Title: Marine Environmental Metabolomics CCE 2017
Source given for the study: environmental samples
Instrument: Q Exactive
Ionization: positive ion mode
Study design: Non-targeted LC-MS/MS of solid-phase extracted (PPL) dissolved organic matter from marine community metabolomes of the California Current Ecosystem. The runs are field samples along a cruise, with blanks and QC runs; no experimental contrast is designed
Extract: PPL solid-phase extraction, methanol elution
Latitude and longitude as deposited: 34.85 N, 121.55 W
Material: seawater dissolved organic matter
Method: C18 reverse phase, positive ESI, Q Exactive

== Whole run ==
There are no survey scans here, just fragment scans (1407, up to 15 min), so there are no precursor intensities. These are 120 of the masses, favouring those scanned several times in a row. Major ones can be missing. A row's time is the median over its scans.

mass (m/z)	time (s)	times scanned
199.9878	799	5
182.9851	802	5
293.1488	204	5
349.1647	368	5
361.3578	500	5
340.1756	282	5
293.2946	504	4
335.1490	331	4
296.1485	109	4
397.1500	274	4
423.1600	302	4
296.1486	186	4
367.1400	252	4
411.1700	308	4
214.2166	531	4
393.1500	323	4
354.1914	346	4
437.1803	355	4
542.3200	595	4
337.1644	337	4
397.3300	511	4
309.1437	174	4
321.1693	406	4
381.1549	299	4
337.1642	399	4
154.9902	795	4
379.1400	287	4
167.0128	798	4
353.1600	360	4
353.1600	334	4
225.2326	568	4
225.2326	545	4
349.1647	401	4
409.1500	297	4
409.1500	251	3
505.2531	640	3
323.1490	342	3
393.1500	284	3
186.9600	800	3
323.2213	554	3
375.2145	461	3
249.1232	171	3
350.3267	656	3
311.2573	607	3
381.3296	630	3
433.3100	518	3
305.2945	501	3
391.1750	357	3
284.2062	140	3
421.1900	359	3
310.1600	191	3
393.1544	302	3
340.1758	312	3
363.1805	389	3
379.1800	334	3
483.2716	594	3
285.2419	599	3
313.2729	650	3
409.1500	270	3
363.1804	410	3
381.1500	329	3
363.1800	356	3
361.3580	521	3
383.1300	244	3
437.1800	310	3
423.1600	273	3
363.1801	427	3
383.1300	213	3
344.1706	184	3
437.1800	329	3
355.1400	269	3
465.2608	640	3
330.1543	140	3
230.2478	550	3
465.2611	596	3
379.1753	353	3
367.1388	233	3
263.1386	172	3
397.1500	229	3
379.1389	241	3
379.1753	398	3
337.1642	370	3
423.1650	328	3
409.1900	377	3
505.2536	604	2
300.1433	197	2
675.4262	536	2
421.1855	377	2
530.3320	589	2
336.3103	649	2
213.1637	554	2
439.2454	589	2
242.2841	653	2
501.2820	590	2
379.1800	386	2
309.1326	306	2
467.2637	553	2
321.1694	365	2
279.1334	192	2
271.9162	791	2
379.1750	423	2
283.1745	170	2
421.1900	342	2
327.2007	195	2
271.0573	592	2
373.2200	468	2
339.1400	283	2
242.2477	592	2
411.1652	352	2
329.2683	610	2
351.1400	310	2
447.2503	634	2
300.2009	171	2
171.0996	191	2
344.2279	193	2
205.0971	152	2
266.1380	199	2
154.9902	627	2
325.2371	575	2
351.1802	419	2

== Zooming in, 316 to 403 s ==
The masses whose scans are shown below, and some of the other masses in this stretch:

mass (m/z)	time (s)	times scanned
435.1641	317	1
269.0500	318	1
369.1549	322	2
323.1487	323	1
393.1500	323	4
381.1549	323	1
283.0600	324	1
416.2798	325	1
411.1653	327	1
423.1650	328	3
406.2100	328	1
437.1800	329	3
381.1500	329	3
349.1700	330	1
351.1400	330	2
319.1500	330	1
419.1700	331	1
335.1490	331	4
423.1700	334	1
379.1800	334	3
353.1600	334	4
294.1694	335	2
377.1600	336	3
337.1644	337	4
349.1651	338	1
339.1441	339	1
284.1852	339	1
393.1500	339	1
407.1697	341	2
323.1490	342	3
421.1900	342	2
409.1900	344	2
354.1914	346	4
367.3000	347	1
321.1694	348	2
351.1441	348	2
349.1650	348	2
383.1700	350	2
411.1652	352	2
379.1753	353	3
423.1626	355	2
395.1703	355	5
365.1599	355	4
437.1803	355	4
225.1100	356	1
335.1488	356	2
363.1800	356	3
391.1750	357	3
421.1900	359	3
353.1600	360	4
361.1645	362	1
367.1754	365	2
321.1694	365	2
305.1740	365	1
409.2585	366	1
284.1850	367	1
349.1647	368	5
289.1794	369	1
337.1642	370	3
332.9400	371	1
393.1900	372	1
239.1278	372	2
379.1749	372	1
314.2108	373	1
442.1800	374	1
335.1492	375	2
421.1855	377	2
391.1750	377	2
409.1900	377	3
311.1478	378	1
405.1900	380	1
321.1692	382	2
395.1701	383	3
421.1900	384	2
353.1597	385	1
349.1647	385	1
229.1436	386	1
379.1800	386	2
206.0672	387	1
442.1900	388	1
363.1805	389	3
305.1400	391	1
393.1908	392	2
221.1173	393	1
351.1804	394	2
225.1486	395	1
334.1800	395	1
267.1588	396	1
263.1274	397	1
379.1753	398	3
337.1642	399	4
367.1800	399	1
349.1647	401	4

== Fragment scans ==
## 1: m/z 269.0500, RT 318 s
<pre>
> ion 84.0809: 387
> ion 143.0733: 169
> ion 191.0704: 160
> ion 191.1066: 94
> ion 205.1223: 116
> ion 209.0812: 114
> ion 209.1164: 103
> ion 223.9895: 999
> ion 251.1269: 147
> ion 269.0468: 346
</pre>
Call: No annotation.

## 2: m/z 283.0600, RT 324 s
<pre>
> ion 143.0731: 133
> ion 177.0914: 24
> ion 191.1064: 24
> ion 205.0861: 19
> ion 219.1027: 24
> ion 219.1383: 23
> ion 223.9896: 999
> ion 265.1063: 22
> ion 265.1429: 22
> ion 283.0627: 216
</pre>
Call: Reads as metal adduct ion.

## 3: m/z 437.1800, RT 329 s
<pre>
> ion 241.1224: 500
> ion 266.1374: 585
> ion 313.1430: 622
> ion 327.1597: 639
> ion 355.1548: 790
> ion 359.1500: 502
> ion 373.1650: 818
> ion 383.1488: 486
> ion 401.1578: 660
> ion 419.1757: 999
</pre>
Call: Ion formula probably C22H29O9+.
Peak assignments:
  m/z 241.1224 C16H17O2+ (loss of C6H12O7)
  m/z 313.1430 C19H21O4+ (loss of C3H8O5)
  m/z 327.1597 C20H23O4+ (loss of C2H6O5)
  m/z 355.1548 C21H23O5+
  m/z 359.1500 C20H23O6+ (loss of C2H6O3)
  m/z 373.1650 C21H25O6+ (loss of CH2O2 + H2O)
  m/z 383.1488 C22H23O6+ (loss of 3 H2O)
Possible structures for C22H28O9 [M+H]+ (probability):
  0.29 holocanthone, CC(=O)OC1C(=O)OC2CC3C(C)=CC(=O)C(O)C3(C)C3C4(O)OCC23C1C(C)C4O
  0.71 not listed

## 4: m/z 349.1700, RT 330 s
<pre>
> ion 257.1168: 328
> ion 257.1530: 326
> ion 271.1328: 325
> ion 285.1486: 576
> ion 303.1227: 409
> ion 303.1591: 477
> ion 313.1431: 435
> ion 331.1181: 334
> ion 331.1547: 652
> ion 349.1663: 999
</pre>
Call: Not annotated.

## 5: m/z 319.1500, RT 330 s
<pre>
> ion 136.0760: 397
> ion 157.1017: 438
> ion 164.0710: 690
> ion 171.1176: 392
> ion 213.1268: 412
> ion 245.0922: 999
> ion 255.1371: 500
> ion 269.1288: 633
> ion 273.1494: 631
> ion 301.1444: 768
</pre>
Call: By mass alone: 171.1176 C13H15+, 157.1017 C12H13+, 136.0760 C8H10NO+. Commonly read as 136.0760 (tyrosine immonium), though other structures fit.

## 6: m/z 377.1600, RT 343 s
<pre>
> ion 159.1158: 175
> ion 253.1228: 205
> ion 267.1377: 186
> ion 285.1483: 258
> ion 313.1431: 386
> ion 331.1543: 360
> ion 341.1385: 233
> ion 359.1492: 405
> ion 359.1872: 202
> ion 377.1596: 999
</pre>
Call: Ion formula C20H25O7+; adduct and structure open.
Peak assignments:
  m/z 253.1228 C17H17O2+ (loss of C3H8O5)
  m/z 267.1377 C18H19O2+ (loss of C2H6O5)
  m/z 285.1483 C18H21O3+ (loss of C2H4O4)
  m/z 313.1431 C19H21O4+ (loss of CH2O2 + H2O)
  m/z 331.1543 C19H23O5+ (loss of CH2O2)
  m/z 341.1385 C20H21O5+ (loss of 2 H2O)
  m/z 359.1492 C20H23O6+ (loss of H2O)
  m/z 377.1596 precursor

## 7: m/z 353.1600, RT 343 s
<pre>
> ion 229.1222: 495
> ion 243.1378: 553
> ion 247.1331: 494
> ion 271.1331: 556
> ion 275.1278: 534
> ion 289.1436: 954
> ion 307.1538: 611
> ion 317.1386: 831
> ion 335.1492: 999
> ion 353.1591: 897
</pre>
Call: C18H25O7+; most likely C18H24O7 as [M+H]+. No structure assigned.
Peak assignments:
  m/z 229.1222 C15H17O2+ (loss of C3H8O5)
  m/z 243.1378 C16H19O2+ (loss of C2H6O5)
  m/z 247.1331 C15H19O3+ (loss of C3H6O4)
  m/z 271.1331 C17H19O3+
  m/z 275.1278 C16H19O4+ (loss of C2H6O3)
  m/z 289.1436 C17H21O4+ (loss of CH2O2 + H2O)
  m/z 307.1538 C17H23O5+ (loss of CH2O2)
  m/z 317.1386 C18H21O5+ (loss of 2 H2O)
  m/z 335.1492 C18H23O6+ (loss of H2O)
  m/z 353.1591 precursor

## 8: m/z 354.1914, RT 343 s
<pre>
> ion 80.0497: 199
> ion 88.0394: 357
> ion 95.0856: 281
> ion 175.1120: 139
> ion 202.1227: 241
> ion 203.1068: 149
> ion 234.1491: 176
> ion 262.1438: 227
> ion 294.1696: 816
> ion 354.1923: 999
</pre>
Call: C18H28NO6+; most likely C18H27NO6 as [M+H]+. No structure assigned.
Peak assignments:
  m/z 80.0497 C5H6N+
  m/z 88.0394 C3H6NO2+
  m/z 95.0856 C7H11+
  m/z 175.1120 C12H15O+ (loss of C6H13NO5)
  m/z 202.1227 C13H16NO+ (loss of C5H12O5)
  m/z 203.1068 C13H15O2+ (loss of C5H13NO4)
  m/z 234.1491 C14H20NO2+ (loss of C4H8O4)
  m/z 262.1438 C15H20NO3+ (loss of C3H8O3)
  m/z 294.1696 C16H24NO4+ (loss of C2H4O2)
  m/z 354.1923 precursor
Possible structures for C18H27NO6 [M+H]+ (probability):
  0.14 COC(=O)CC1C(C(C)=CC=CC(C)C(=O)OC)CNC1C(=O)OC (in silico)
  0.86 not listed

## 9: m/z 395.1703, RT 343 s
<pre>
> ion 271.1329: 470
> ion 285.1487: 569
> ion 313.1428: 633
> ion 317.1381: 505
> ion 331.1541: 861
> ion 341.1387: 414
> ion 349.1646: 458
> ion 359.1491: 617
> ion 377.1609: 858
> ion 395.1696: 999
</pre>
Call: C20H27O8+; most likely C20H26O8 as [M+H]+. No structure assigned. Likely class: Prenol lipids.
Peak assignments:
  m/z 271.1329 C17H19O3+ (loss of C3H8O5)
  m/z 285.1487 C18H21O3+ (loss of C2H6O5)
  m/z 313.1428 C19H21O4+
  m/z 317.1381 C18H21O5+ (loss of C2H6O3)
  m/z 331.1541 C19H23O5+ (loss of CH2O2 + H2O)
  m/z 341.1387 C20H21O5+ (loss of 3 H2O)
  m/z 349.1646 C19H25O6+ (loss of CH2O2)
  m/z 359.1491 C20H23O6+ (loss of 2 H2O)
  m/z 377.1609 C20H25O7+ (loss of H2O)
  m/z 395.1696 precursor

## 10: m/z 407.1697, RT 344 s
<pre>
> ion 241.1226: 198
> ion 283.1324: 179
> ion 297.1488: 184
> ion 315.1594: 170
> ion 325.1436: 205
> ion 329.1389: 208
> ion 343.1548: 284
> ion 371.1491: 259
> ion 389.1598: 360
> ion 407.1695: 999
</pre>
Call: C21H27O8+; most likely C21H26O8 as [M+H]+. No structure assigned.
Peak assignments:
  m/z 241.1226 C16H17O2+ (loss of C5H10O6)
  m/z 283.1324 C18H19O3+ (loss of C3H8O5)
  m/z 297.1488 C19H21O3+ (loss of C2H6O5)
  m/z 315.1594 C19H23O4+ (loss of C2H4O4)
  m/z 325.1436 C20H21O4+
  m/z 329.1389 C19H21O5+ (loss of C2H6O3)
  m/z 343.1548 C20H23O5+ (loss of CH2O2 + H2O)
  m/z 371.1491 C21H23O6+ (loss of 2 H2O)
  m/z 389.1598 C21H25O7+ (loss of H2O)
  m/z 407.1695 precursor

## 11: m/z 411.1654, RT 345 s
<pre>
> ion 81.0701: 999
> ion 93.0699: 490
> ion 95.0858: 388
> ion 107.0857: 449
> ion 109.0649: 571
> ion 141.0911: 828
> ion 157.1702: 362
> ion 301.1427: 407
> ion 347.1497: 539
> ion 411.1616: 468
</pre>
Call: C20H27O9+; most likely C20H26O9 as [M+H]+. No structure assigned.
Peak assignments:
  m/z 81.0701 C6H9+
  m/z 93.0699 C7H9+
  m/z 95.0858 C7H11+
  m/z 107.0857 C8H11+
  m/z 109.0649 C7H9O+
  m/z 141.0911 C8H13O2+
  m/z 301.1427 C18H21O4+ (loss of C2H6O5)
  m/z 347.1497 C19H23O6+ (loss of CH2O2 + H2O)
  m/z 411.1616 precursor
Possible structures for C20H26O9 [M+H]+ (probability):
  0.13 CC1C(O)OC2CC34C5CC(C(C)(C)C)C36C(OC(=O)C6O)OC4(C(=O)O5)C21O
  0.07 CC1COC2CC34C5OC(=O)C3(OC3OC(=O)C(O)C34C(C(C)(C)C)C5O)C12O
  0.06 CC1COC2C(O)C34C5OC(=O)C3(OC3OC(=O)CC34C(C(C)(C)C)C5O)C12O
  0.05 COC(=O)C(C)C1OC(=O)C=C2C1C(O)C1OC(=O)C3(C)CC(O)C(O)C2(C)C13 (in silico)
  0.04 CC1COC2C(O)C34C5CC(C(C)(C)C)C36C(OC(=O)C6O)OC4(C(=O)O5)C12O
  0.65 not listed

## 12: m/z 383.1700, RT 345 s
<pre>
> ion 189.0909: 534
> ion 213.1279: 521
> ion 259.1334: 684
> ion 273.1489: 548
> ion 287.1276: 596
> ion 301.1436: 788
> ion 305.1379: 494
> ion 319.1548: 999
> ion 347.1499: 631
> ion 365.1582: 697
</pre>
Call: C19H27O8+; most likely C19H26O8 as [M+H]+. No structure assigned.
Peak assignments:
  m/z 189.0909 C12H13O2+ (loss of C7H14O6)
  m/z 213.1279 C15H17O+ (loss of C4H10O7)
  m/z 259.1334 C16H19O3+ (loss of C3H8O5)
  m/z 273.1489 C17H21O3+ (loss of C2H6O5)
  m/z 287.1276 C17H19O4+
  m/z 301.1436 C18H21O4+
  m/z 305.1379 C17H21O5+ (loss of C2H6O3)
  m/z 319.1548 C18H23O5+ (loss of CH2O2 + H2O)
  m/z 347.1499 C19H23O6+ (loss of 2 H2O)
  m/z 365.1582 C19H25O7+ (loss of H2O)

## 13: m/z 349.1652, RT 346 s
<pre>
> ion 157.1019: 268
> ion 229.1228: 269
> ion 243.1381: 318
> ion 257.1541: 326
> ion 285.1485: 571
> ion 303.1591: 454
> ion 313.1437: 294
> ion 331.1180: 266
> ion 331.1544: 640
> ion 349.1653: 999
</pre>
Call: Ion formula C19H25O6+; adduct and structure open.
Peak assignments:
  m/z 157.1019 C12H13+ (loss of C7H12O6)
  m/z 229.1228 C15H17O2+ (loss of C4H8O4)
  m/z 243.1381 C16H19O2+ (loss of C3H6O4)
  m/z 257.1541 C17H21O2+ (loss of C2H4O4)
  m/z 285.1485 C18H21O3+ (loss of CH2O2 + H2O)
  m/z 303.1591 C18H23O4+ (loss of CH2O2)
  m/z 313.1437 C19H21O4+ (loss of 2 H2O)
  m/z 331.1544 C19H23O5+ (loss of H2O)
  m/z 349.1653 precursor

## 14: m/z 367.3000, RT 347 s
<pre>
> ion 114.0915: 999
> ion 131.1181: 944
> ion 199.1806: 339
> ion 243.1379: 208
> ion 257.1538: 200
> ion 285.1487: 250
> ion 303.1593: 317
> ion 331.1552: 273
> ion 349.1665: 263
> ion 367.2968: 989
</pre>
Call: By mass alone: 131.1181 C6H15N2O+, 114.0915 C6H12NO+.

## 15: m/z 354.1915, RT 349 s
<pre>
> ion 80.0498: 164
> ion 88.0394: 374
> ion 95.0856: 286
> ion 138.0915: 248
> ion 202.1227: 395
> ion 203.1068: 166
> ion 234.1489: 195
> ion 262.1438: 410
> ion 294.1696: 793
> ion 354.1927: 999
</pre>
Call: Ion formula C18H28NO6+; adduct and structure open.
Peak assignments:
  m/z 80.0498 C5H6N+
  m/z 88.0394 C3H6NO2+
  m/z 95.0856 C7H11+
  m/z 138.0915 C8H12NO+
  m/z 202.1227 C13H16NO+ (loss of C5H12O5)
  m/z 203.1068 C13H15O2+ (loss of C5H13NO4)
  m/z 234.1489 C14H20NO2+ (loss of C4H8O4)
  m/z 262.1438 C15H20NO3+ (loss of C3H8O3)
  m/z 294.1696 C16H24NO4+ (loss of C2H4O2)
  m/z 354.1927 precursor

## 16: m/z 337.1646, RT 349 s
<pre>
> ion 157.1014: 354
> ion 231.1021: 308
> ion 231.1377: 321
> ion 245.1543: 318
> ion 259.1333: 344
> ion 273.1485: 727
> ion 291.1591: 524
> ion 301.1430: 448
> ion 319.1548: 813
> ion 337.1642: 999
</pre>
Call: Ion formula C18H25O6+; adduct and structure open.
Peak assignments:
  m/z 157.1014 C12H13+ (loss of C6H12O6)
  m/z 231.1021 C14H15O3+ (loss of C4H10O3)
  m/z 231.1377 C15H19O2+ (loss of C3H6O4)
  m/z 245.1543 C16H21O2+ (loss of C2H4O4)
  m/z 259.1333 C16H19O3+ (loss of C2H6O3)
  m/z 273.1485 C17H21O3+ (loss of CH2O2 + H2O)
  m/z 291.1591 C17H23O4+ (loss of CH2O2)
  m/z 301.1430 C18H21O4+ (loss of 2 H2O)
  m/z 319.1548 C18H23O5+ (loss of H2O)
  m/z 337.1642 precursor

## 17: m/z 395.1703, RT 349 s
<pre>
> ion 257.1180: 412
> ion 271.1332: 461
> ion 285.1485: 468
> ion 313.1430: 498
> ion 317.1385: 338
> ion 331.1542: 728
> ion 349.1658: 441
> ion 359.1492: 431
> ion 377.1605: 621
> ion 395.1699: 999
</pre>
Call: C20H27O8+; most likely C20H26O8 as [M+H]+. No structure assigned.
Peak assignments:
  m/z 257.1180 C16H17O3+ (loss of C4H10O5)
  m/z 271.1332 C17H19O3+ (loss of C3H8O5)
  m/z 285.1485 C18H21O3+ (loss of C2H6O5)
  m/z 313.1430 C19H21O4+
  m/z 317.1385 C18H21O5+ (loss of C2H6O3)
  m/z 331.1542 C19H23O5+ (loss of CH2O2 + H2O)
  m/z 349.1658 C19H25O6+ (loss of CH2O2)
  m/z 359.1492 C20H23O6+ (loss of 2 H2O)
  m/z 377.1605 C20H25O7+ (loss of H2O)
  m/z 395.1699 precursor

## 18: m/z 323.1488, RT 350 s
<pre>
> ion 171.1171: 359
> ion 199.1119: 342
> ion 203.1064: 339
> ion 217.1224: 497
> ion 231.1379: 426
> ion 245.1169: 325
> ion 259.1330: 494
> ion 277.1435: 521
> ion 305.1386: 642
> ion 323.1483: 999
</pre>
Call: C17H23O6+; most likely C17H22O6 as [M+H]+. No structure assigned.
Peak assignments:
  m/z 171.1171 C13H15+ (loss of C4H8O6)
  m/z 199.1119 C14H15O+ (loss of C3H8O5)
  m/z 203.1064 C13H15O2+ (loss of C4H8O4)
  m/z 217.1224 C14H17O2+ (loss of C3H6O4)
  m/z 231.1379 C15H19O2+ (loss of C2H4O4)
  m/z 245.1169 C15H17O3+ (loss of C2H6O3)
  m/z 259.1330 C16H19O3+ (loss of CH2O2 + H2O)
  m/z 277.1435 C16H21O4+ (loss of CH2O2)
  m/z 305.1386 C17H21O5+ (loss of H2O)
  m/z 323.1483 precursor

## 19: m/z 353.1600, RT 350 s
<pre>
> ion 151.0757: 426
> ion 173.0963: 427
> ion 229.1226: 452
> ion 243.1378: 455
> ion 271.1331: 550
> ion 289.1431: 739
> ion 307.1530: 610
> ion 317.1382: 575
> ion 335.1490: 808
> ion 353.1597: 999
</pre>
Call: C18H25O7+; most likely C18H24O7 as [M+H]+. No structure assigned.
Peak assignments:
  m/z 151.0757 C9H11O2+
  m/z 173.0963 C12H13O+ (loss of C6H12O6)
  m/z 229.1226 C15H17O2+ (loss of C3H8O5)
  m/z 243.1378 C16H19O2+ (loss of C2H6O5)
  m/z 271.1331 C17H19O3+
  m/z 289.1431 C17H21O4+ (loss of CH2O2 + H2O)
  m/z 307.1530 C17H23O5+ (loss of CH2O2)
  m/z 317.1382 C18H21O5+ (loss of 2 H2O)
  m/z 335.1490 C18H23O6+ (loss of H2O)
  m/z 353.1597 precursor

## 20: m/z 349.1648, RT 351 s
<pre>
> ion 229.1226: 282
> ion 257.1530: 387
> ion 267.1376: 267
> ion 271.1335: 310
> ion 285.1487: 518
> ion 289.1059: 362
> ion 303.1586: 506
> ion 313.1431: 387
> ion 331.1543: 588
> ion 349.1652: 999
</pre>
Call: Ion formula C19H25O6+; adduct and structure open.
Peak assignments:
  m/z 229.1226 C15H17O2+ (loss of C4H8O4)
  m/z 257.1530 C17H21O2+ (loss of C2H4O4)
  m/z 267.1376 C18H19O2+
  m/z 271.1335 C17H19O3+ (loss of C2H6O3)
  m/z 285.1487 C18H21O3+ (loss of CH2O2 + H2O)
  m/z 303.1586 C18H23O4+ (loss of CH2O2)
  m/z 313.1431 C19H21O4+ (loss of 2 H2O)
  m/z 331.1543 C19H23O5+ (loss of H2O)
  m/z 349.1652 precursor

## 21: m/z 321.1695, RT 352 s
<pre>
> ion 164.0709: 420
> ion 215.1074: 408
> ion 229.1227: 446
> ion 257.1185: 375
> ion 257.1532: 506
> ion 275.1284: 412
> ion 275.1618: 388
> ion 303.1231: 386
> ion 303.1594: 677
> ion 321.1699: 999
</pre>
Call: C18H25O5+; most likely C18H24O5 as [M+H]+. No structure assigned.
Peak assignments:
  m/z 215.1074 C14H15O2+ (loss of C4H10O3)
  m/z 229.1227 C15H17O2+ (loss of C3H8O3)
  m/z 257.1532 C17H21O2+ (loss of CH2O2 + H2O)
  m/z 275.1284 C16H19O4+ (loss of C2H6O)
  m/z 303.1594 C18H23O4+ (loss of H2O)
  m/z 321.1699 precursor

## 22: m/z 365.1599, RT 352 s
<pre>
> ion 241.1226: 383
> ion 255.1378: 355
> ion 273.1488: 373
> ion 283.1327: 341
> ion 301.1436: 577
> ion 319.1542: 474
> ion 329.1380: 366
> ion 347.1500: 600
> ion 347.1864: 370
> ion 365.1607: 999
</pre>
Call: Ion formula C19H25O7+; adduct and structure open.
Peak assignments:
  m/z 241.1226 C16H17O2+ (loss of C3H8O5)
  m/z 255.1378 C17H19O2+ (loss of C2H6O5)
  m/z 273.1488 C17H21O3+ (loss of C2H4O4)
  m/z 283.1327 C18H19O3+
  m/z 301.1436 C18H21O4+ (loss of CH2O2 + H2O)
  m/z 319.1542 C18H23O5+ (loss of CH2O2)
  m/z 329.1380 C19H21O5+ (loss of 2 H2O)
  m/z 347.1500 C19H23O6+ (loss of H2O)
  m/z 365.1607 precursor

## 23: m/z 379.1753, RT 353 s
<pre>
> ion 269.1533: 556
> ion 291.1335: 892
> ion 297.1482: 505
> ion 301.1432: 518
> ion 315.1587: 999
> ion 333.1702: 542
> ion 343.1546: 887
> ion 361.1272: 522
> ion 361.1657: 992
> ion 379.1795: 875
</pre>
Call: C20H27O7+; most likely C20H26O7 as [M+H]+. No structure assigned.
Peak assignments:
  m/z 269.1533 C18H21O2+ (loss of C2H6O5)
  m/z 297.1482 C19H21O3+
  m/z 301.1432 C18H21O4+ (loss of C2H6O3)
  m/z 315.1587 C19H23O4+ (loss of CH2O2 + H2O)
  m/z 333.1702 C19H25O5+ (loss of CH2O2)
  m/z 343.1546 C20H23O5+ (loss of 2 H2O)
  m/z 361.1657 C20H25O6+ (loss of H2O)
  m/z 379.1795 precursor

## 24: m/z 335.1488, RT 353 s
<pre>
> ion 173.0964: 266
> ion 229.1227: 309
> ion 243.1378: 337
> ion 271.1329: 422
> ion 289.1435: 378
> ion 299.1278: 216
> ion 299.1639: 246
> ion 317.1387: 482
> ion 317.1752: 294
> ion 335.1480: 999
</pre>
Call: Comes out with scan 19, and together they fit one molecule, C18H24O7, as [M+H]+ there and [M+H-H2O]+ here. So this ion is probably C18H23O6+.
Peak assignments:
  m/z 173.0964 C12H13O+ (loss of C6H10O5)
  m/z 229.1227 C15H17O2+ (loss of C3H6O4)
  m/z 243.1378 C16H19O2+ (loss of C2H4O4)
  m/z 271.1329 C17H19O3+ (loss of CH2O2 + H2O)
  m/z 289.1435 C17H21O4+ (loss of CH2O2)
  m/z 299.1278 C18H19O4+ (loss of 2 H2O)
  m/z 317.1387 C18H21O5+ (loss of H2O)
  m/z 335.1480 precursor

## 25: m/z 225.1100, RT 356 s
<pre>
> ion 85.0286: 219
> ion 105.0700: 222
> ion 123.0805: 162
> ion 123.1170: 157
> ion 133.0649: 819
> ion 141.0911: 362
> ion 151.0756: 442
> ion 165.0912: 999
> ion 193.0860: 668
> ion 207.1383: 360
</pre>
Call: Ion formula probably C10H18NaO4+. This spectrum alone may not be enough to confirm it.
Peak assignments:
  m/z 85.0286 C4H5O2+ (loss of C6H13NaO2)
  m/z 105.0700 C8H9+
  m/z 123.0805 C8H11O+
  m/z 123.1170 C9H15+ (loss of CH3NaO4)
  m/z 133.0649 C9H9O+
  m/z 141.0911 C8H13O2+ (loss of C2H5NaO2)
  m/z 151.0756 C9H11O2+
  m/z 165.0912 C10H13O2+

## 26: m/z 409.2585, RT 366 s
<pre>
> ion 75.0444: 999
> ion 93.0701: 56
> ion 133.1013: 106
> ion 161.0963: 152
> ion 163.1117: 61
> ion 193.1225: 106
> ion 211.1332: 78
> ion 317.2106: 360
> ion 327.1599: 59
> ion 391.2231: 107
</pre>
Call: Ion formula probably C23H37O6+.
Peak assignments:
  m/z 75.0444 C3H7O2+
  m/z 93.0701 C7H9+
  m/z 133.1013 C10H13+
  m/z 161.0963 C11H13O+
  m/z 163.1117 C11H15O+
  m/z 193.1225 C12H17O2+
  m/z 211.1332 C12H19O3+ (loss of C11H18O3)
  m/z 317.2106 C20H29O3+ (loss of C3H8O3)

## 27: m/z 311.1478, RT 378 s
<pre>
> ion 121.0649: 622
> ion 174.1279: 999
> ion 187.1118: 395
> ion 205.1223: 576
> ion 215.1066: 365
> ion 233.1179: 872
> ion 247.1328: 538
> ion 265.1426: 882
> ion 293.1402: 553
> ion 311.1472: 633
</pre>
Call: Mass differences fit CH2O2 to 265.1426, CH2O2 + H2O to 247.1328. By mass alone: 174.1279 C12H16N+, 121.0649 C8H9O+.

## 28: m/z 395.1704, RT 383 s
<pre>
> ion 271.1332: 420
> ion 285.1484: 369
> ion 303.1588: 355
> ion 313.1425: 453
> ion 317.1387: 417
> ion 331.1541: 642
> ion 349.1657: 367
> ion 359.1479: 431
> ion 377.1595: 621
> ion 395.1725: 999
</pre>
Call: C20H27O8+; most likely C20H26O8 as [M+H]+. No structure assigned.
Peak assignments:
  m/z 271.1332 C17H19O3+ (loss of C3H8O5)
  m/z 285.1484 C18H21O3+ (loss of C2H6O5)
  m/z 303.1588 C18H23O4+ (loss of C2H4O4)
  m/z 313.1425 C19H21O4+
  m/z 317.1387 C18H21O5+ (loss of C2H6O3)
  m/z 331.1541 C19H23O5+ (loss of CH2O2 + H2O)
  m/z 349.1657 C19H25O6+ (loss of CH2O2)
  m/z 359.1479 C20H23O6+ (loss of 2 H2O)
  m/z 377.1595 C20H25O7+ (loss of H2O)
  m/z 395.1725 precursor

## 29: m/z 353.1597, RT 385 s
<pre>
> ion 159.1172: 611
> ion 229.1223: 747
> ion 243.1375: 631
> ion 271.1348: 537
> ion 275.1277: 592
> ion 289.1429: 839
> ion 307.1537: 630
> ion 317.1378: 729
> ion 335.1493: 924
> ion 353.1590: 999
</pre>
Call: C18H25O7+; most likely C18H24O7 as [M+H]+. No structure assigned.
Peak assignments:
  m/z 159.1172 C12H15+ (loss of C6H10O7)
  m/z 229.1223 C15H17O2+ (loss of C3H8O5)
  m/z 243.1375 C16H19O2+ (loss of C2H6O5)
  m/z 275.1277 C16H19O4+ (loss of C2H6O3)
  m/z 289.1429 C17H21O4+ (loss of CH2O2 + H2O)
  m/z 307.1537 C17H23O5+ (loss of CH2O2)
  m/z 317.1378 C18H21O5+ (loss of 2 H2O)
  m/z 335.1493 C18H23O6+ (loss of H2O)
  m/z 353.1590 precursor

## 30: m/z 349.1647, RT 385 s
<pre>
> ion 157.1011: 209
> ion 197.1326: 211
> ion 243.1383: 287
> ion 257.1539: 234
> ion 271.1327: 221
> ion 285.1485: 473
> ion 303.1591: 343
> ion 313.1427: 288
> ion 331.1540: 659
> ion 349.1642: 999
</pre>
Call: Ion formula C19H25O6+; adduct and structure open.
Peak assignments:
  m/z 157.1011 C12H13+ (loss of C7H12O6)
  m/z 197.1326 C15H17+ (loss of C4H8O6)
  m/z 243.1383 C16H19O2+ (loss of C3H6O4)
  m/z 257.1539 C17H21O2+ (loss of C2H4O4)
  m/z 271.1327 C17H19O3+ (loss of C2H6O3)
  m/z 285.1485 C18H21O3+ (loss of CH2O2 + H2O)
  m/z 303.1591 C18H23O4+ (loss of CH2O2)
  m/z 313.1427 C19H21O4+ (loss of 2 H2O)
  m/z 331.1540 C19H23O5+ (loss of H2O)
  m/z 349.1642 precursor

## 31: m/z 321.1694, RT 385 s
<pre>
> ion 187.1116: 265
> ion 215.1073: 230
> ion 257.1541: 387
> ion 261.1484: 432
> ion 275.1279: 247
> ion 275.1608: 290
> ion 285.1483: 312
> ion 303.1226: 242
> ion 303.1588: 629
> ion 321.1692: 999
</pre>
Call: C18H25O5+; most likely C18H24O5 as [M+H]+. No structure assigned.
Peak assignments:
  m/z 187.1116 C13H15O+ (loss of C5H10O4)
  m/z 215.1073 C14H15O2+ (loss of C4H10O3)
  m/z 257.1541 C17H21O2+ (loss of CH2O2 + H2O)
  m/z 261.1484 C16H21O3+ (loss of C2H4O2)
  m/z 275.1279 C16H19O4+ (loss of C2H6O)
  m/z 285.1483 C18H21O3+ (loss of 2 H2O)
  m/z 303.1588 C18H23O4+ (loss of H2O)
  m/z 321.1692 precursor

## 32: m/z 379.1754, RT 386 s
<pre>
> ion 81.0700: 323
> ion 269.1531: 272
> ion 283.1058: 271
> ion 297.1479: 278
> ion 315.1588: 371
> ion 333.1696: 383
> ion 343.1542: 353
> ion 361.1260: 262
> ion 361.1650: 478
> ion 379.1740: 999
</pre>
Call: C20H27O7+; most likely C20H26O7 as [M+H]+. No structure assigned.
Peak assignments:
  m/z 81.0700 C6H9+
  m/z 269.1531 C18H21O2+ (loss of C2H6O5)
  m/z 297.1479 C19H21O3+
  m/z 315.1588 C19H23O4+ (loss of CH2O2 + H2O)
  m/z 333.1696 C19H25O5+ (loss of CH2O2)
  m/z 343.1542 C20H23O5+ (loss of 2 H2O)
  m/z 361.1650 C20H25O6+ (loss of H2O)
  m/z 379.1740 precursor

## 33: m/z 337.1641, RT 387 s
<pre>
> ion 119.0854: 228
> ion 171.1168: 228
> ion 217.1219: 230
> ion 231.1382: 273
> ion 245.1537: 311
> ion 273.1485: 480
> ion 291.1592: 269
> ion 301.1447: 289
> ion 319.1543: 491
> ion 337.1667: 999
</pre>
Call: C18H25O6+; most likely C18H24O6 as [M+H]+. No structure assigned.
Peak assignments:
  m/z 119.0854 C9H11+
  m/z 171.1168 C13H15+ (loss of C5H10O6)
  m/z 217.1219 C14H17O2+ (loss of C4H8O4)
  m/z 231.1382 C15H19O2+ (loss of C3H6O4)
  m/z 245.1537 C16H21O2+ (loss of C2H4O4)
  m/z 273.1485 C17H21O3+ (loss of CH2O2 + H2O)
  m/z 291.1592 C17H23O4+ (loss of CH2O2)
  m/z 301.1447 C18H21O4+ (loss of 2 H2O)
  m/z 319.1543 C18H23O5+ (loss of H2O)
  m/z 337.1667 precursor

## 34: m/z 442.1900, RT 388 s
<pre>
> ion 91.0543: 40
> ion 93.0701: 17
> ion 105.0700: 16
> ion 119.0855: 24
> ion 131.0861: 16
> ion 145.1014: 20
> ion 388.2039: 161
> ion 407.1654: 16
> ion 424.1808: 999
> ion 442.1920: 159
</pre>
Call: Ranked ion formulas (unconfirmed): C23H34Cl2NO3+ 0.11. Mass differences fit H2O to 424.1808.

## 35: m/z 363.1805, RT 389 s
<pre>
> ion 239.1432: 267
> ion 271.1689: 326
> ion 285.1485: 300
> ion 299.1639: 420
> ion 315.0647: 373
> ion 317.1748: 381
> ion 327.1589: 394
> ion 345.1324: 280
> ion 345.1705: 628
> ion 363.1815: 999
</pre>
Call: Ion formula C20H27O6+; adduct and structure open.
Peak assignments:
  m/z 239.1432 C17H19O+ (loss of C3H8O5)
  m/z 271.1689 C18H23O2+ (loss of C2H4O4)
  m/z 285.1485 C18H21O3+ (loss of C2H6O3)
  m/z 299.1639 C19H23O3+ (loss of CH2O2 + H2O)
  m/z 317.1748 C19H25O4+ (loss of CH2O2)
  m/z 327.1589 C20H23O4+ (loss of 2 H2O)
  m/z 345.1705 C20H25O5+ (loss of H2O)
  m/z 363.1815 precursor

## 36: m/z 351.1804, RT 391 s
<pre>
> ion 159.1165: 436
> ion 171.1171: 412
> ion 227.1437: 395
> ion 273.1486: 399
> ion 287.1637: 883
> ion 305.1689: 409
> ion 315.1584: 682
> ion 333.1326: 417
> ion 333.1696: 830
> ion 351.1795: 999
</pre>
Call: C19H27O6+; most likely C19H26O6 as [M+H]+. No structure assigned.
Peak assignments:
  m/z 159.1165 C12H15+ (loss of C7H12O6)
  m/z 171.1171 C13H15+ (loss of C6H12O6)
  m/z 227.1437 C16H19O+ (loss of C3H8O5)
  m/z 273.1486 C17H21O3+ (loss of C2H6O3)
  m/z 287.1637 C18H23O3+ (loss of CH2O2 + H2O)
  m/z 315.1584 C19H23O4+ (loss of 2 H2O)
  m/z 333.1696 C19H25O5+ (loss of H2O)
  m/z 351.1795 precursor

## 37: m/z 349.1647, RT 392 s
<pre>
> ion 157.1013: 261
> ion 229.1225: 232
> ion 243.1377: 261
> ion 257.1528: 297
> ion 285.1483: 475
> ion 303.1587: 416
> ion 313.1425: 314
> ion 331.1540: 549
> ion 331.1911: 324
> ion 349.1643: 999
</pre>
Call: Ion formula C19H25O6+; adduct and structure open.
Peak assignments:
  m/z 157.1013 C12H13+ (loss of C7H12O6)
  m/z 229.1225 C15H17O2+ (loss of C4H8O4)
  m/z 243.1377 C16H19O2+ (loss of C3H6O4)
  m/z 257.1528 C17H21O2+ (loss of C2H4O4)
  m/z 285.1483 C18H21O3+ (loss of CH2O2 + H2O)
  m/z 303.1587 C18H23O4+ (loss of CH2O2)
  m/z 313.1425 C19H21O4+ (loss of 2 H2O)
  m/z 331.1540 C19H23O5+ (loss of H2O)
  m/z 349.1643 precursor

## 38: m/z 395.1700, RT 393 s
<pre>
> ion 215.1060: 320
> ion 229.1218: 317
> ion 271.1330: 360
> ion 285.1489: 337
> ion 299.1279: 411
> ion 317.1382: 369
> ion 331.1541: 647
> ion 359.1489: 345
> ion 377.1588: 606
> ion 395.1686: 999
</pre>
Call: C20H27O8+; most likely C20H26O8 as [M+H]+. No structure assigned.
Peak assignments:
  m/z 215.1060 C14H15O2+ (loss of C6H12O6)
  m/z 229.1218 C15H17O2+ (loss of C5H10O6)
  m/z 271.1330 C17H19O3+ (loss of C3H8O5)
  m/z 285.1489 C18H21O3+ (loss of C2H6O5)
  m/z 299.1279 C18H19O4+
  m/z 317.1382 C18H21O5+ (loss of C2H6O3)
  m/z 331.1541 C19H23O5+ (loss of CH2O2 + H2O)
  m/z 359.1489 C20H23O6+ (loss of 2 H2O)
  m/z 377.1588 C20H25O7+ (loss of H2O)
  m/z 395.1686 precursor

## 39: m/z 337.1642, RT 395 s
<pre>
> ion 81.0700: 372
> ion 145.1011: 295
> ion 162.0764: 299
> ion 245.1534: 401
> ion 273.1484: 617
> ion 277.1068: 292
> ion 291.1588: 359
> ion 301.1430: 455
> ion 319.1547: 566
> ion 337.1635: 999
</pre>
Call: C18H25O6+; most likely C18H24O6 as [M+H]+. No structure assigned.
Peak assignments:
  m/z 81.0700 C6H9+
  m/z 245.1534 C16H21O2+ (loss of C2H4O4)
  m/z 273.1484 C17H21O3+ (loss of CH2O2 + H2O)
  m/z 277.1068 C15H17O5+ (loss of C3H8O)
  m/z 291.1588 C17H23O4+ (loss of CH2O2)
  m/z 301.1430 C18H21O4+ (loss of 2 H2O)
  m/z 319.1547 C18H23O5+ (loss of H2O)
  m/z 337.1635 precursor

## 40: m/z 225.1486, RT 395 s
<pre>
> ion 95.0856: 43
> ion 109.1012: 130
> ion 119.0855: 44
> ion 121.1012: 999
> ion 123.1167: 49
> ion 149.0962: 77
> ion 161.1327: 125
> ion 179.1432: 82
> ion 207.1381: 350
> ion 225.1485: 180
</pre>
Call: C13H21O3+; most likely C13H20O3 as [M+H]+. No structure assigned.
Peak assignments:
  m/z 95.0856 C7H11+ (loss of C6H10O3)
  m/z 109.1012 C8H13+ (loss of C5H8O3)
  m/z 119.0855 C9H11+ (loss of C4H10O3)
  m/z 121.1012 C9H13+ (loss of C4H8O3)
  m/z 123.1167 C9H15+ (loss of C4H6O3)
  m/z 149.0962 C10H13O+ (loss of C3H8O2)
  m/z 161.1327 C12H17+ (loss of CH2O2 + H2O)
  m/z 179.1432 C12H19O+ (loss of CH2O2)
  m/z 207.1381 C13H19O2+ (loss of H2O)
  m/z 225.1485 precursor

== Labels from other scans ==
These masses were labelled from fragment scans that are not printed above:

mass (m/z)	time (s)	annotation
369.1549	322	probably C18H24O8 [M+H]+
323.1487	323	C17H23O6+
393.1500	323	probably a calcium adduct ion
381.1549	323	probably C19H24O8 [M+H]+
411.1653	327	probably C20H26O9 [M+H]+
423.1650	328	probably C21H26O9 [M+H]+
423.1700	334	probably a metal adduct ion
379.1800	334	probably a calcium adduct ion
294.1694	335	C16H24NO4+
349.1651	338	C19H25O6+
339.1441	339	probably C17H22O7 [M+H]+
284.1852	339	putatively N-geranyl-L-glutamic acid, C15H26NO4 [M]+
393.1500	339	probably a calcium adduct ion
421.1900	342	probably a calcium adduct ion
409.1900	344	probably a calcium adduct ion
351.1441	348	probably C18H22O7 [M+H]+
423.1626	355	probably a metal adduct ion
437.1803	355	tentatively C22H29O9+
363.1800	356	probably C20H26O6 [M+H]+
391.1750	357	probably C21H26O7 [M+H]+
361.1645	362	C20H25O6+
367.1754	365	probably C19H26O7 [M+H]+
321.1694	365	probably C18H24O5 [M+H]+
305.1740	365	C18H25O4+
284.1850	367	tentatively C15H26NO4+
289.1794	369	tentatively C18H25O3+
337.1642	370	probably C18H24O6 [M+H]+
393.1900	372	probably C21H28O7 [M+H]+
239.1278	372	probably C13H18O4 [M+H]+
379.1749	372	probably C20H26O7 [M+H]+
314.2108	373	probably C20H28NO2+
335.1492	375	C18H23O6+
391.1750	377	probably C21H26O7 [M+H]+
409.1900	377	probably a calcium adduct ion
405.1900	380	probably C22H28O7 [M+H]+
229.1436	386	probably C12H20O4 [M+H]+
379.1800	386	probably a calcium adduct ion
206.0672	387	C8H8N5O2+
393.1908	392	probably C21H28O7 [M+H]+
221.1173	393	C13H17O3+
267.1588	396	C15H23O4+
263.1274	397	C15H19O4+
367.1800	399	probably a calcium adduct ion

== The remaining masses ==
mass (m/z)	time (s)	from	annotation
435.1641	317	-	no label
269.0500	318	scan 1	no label
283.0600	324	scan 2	probably a metal adduct ion
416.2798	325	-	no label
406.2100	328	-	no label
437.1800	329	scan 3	tentatively C22H29O9+
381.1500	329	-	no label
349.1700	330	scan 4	no label
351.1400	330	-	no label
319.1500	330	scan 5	no label
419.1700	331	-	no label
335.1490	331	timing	probably [M+H-H2O]+ of the molecule that gives 353.1600 (C18H24O7)
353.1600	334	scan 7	probably C18H24O7 [M+H]+
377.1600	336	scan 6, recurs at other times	C20H25O7+ (perhaps background, or a peak's tail)
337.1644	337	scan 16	C18H25O6+
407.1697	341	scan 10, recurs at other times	probably C21H26O8 [M+H]+ (perhaps background, or a peak's tail)
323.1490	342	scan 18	probably C17H22O6 [M+H]+
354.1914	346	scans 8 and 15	probably C18H27NO6 [M+H]+
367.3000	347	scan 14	no label
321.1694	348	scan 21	probably C18H24O5 [M+H]+
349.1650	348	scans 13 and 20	C19H25O6+
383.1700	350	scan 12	probably C19H26O8 [M+H]+
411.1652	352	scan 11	probably C20H26O9 [M+H]+
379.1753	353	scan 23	probably C20H26O7 [M+H]+
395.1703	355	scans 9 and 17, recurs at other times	probably C20H26O8 [M+H]+ (perhaps background, or a peak's tail)
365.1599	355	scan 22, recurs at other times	C19H25O7+ (perhaps background, or a peak's tail)
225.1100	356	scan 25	tentatively C10H18NaO4+
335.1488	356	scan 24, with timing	probably [M+H-H2O]+ of the molecule that gives 353.1600 (C18H24O7)
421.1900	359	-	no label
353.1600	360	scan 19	probably C18H24O7 [M+H]+
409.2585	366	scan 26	tentatively C23H37O6+
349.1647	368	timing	probably [M+H-H2O]+ of the molecule that gives 367.1754 (C19H26O7)
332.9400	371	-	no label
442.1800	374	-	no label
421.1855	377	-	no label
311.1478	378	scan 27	no label
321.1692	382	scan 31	probably C18H24O5 [M+H]+
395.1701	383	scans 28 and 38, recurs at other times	probably C20H26O8 [M+H]+ (perhaps background, or a peak's tail)
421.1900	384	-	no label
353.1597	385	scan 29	probably C18H24O7 [M+H]+
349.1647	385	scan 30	C19H25O6+
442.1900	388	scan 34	no label
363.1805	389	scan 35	C20H27O6+
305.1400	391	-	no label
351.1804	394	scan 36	probably C19H26O6 [M+H]+
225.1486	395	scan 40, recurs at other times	probably C13H20O3 [M+H]+ (perhaps background, or a peak's tail)
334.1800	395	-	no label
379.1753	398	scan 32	probably C20H26O7 [M+H]+
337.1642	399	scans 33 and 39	probably C18H24O6 [M+H]+
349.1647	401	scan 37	C19H25O6+

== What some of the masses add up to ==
- At 334 s, 2 masses probably come from one molecule, C18H24O7: 353.1600 [M+H]+ and 335.1490 [M+H-H2O]+.
- At 360 s, 2 masses probably come from one molecule, C18H24O7: 353.1600 [M+H]+ and 335.1488 [M+H-H2O]+.
- At 365 s, 2 masses probably come from one molecule, C19H26O7: 367.1754 [M+H]+ and 349.1647 [M+H-H2O]+.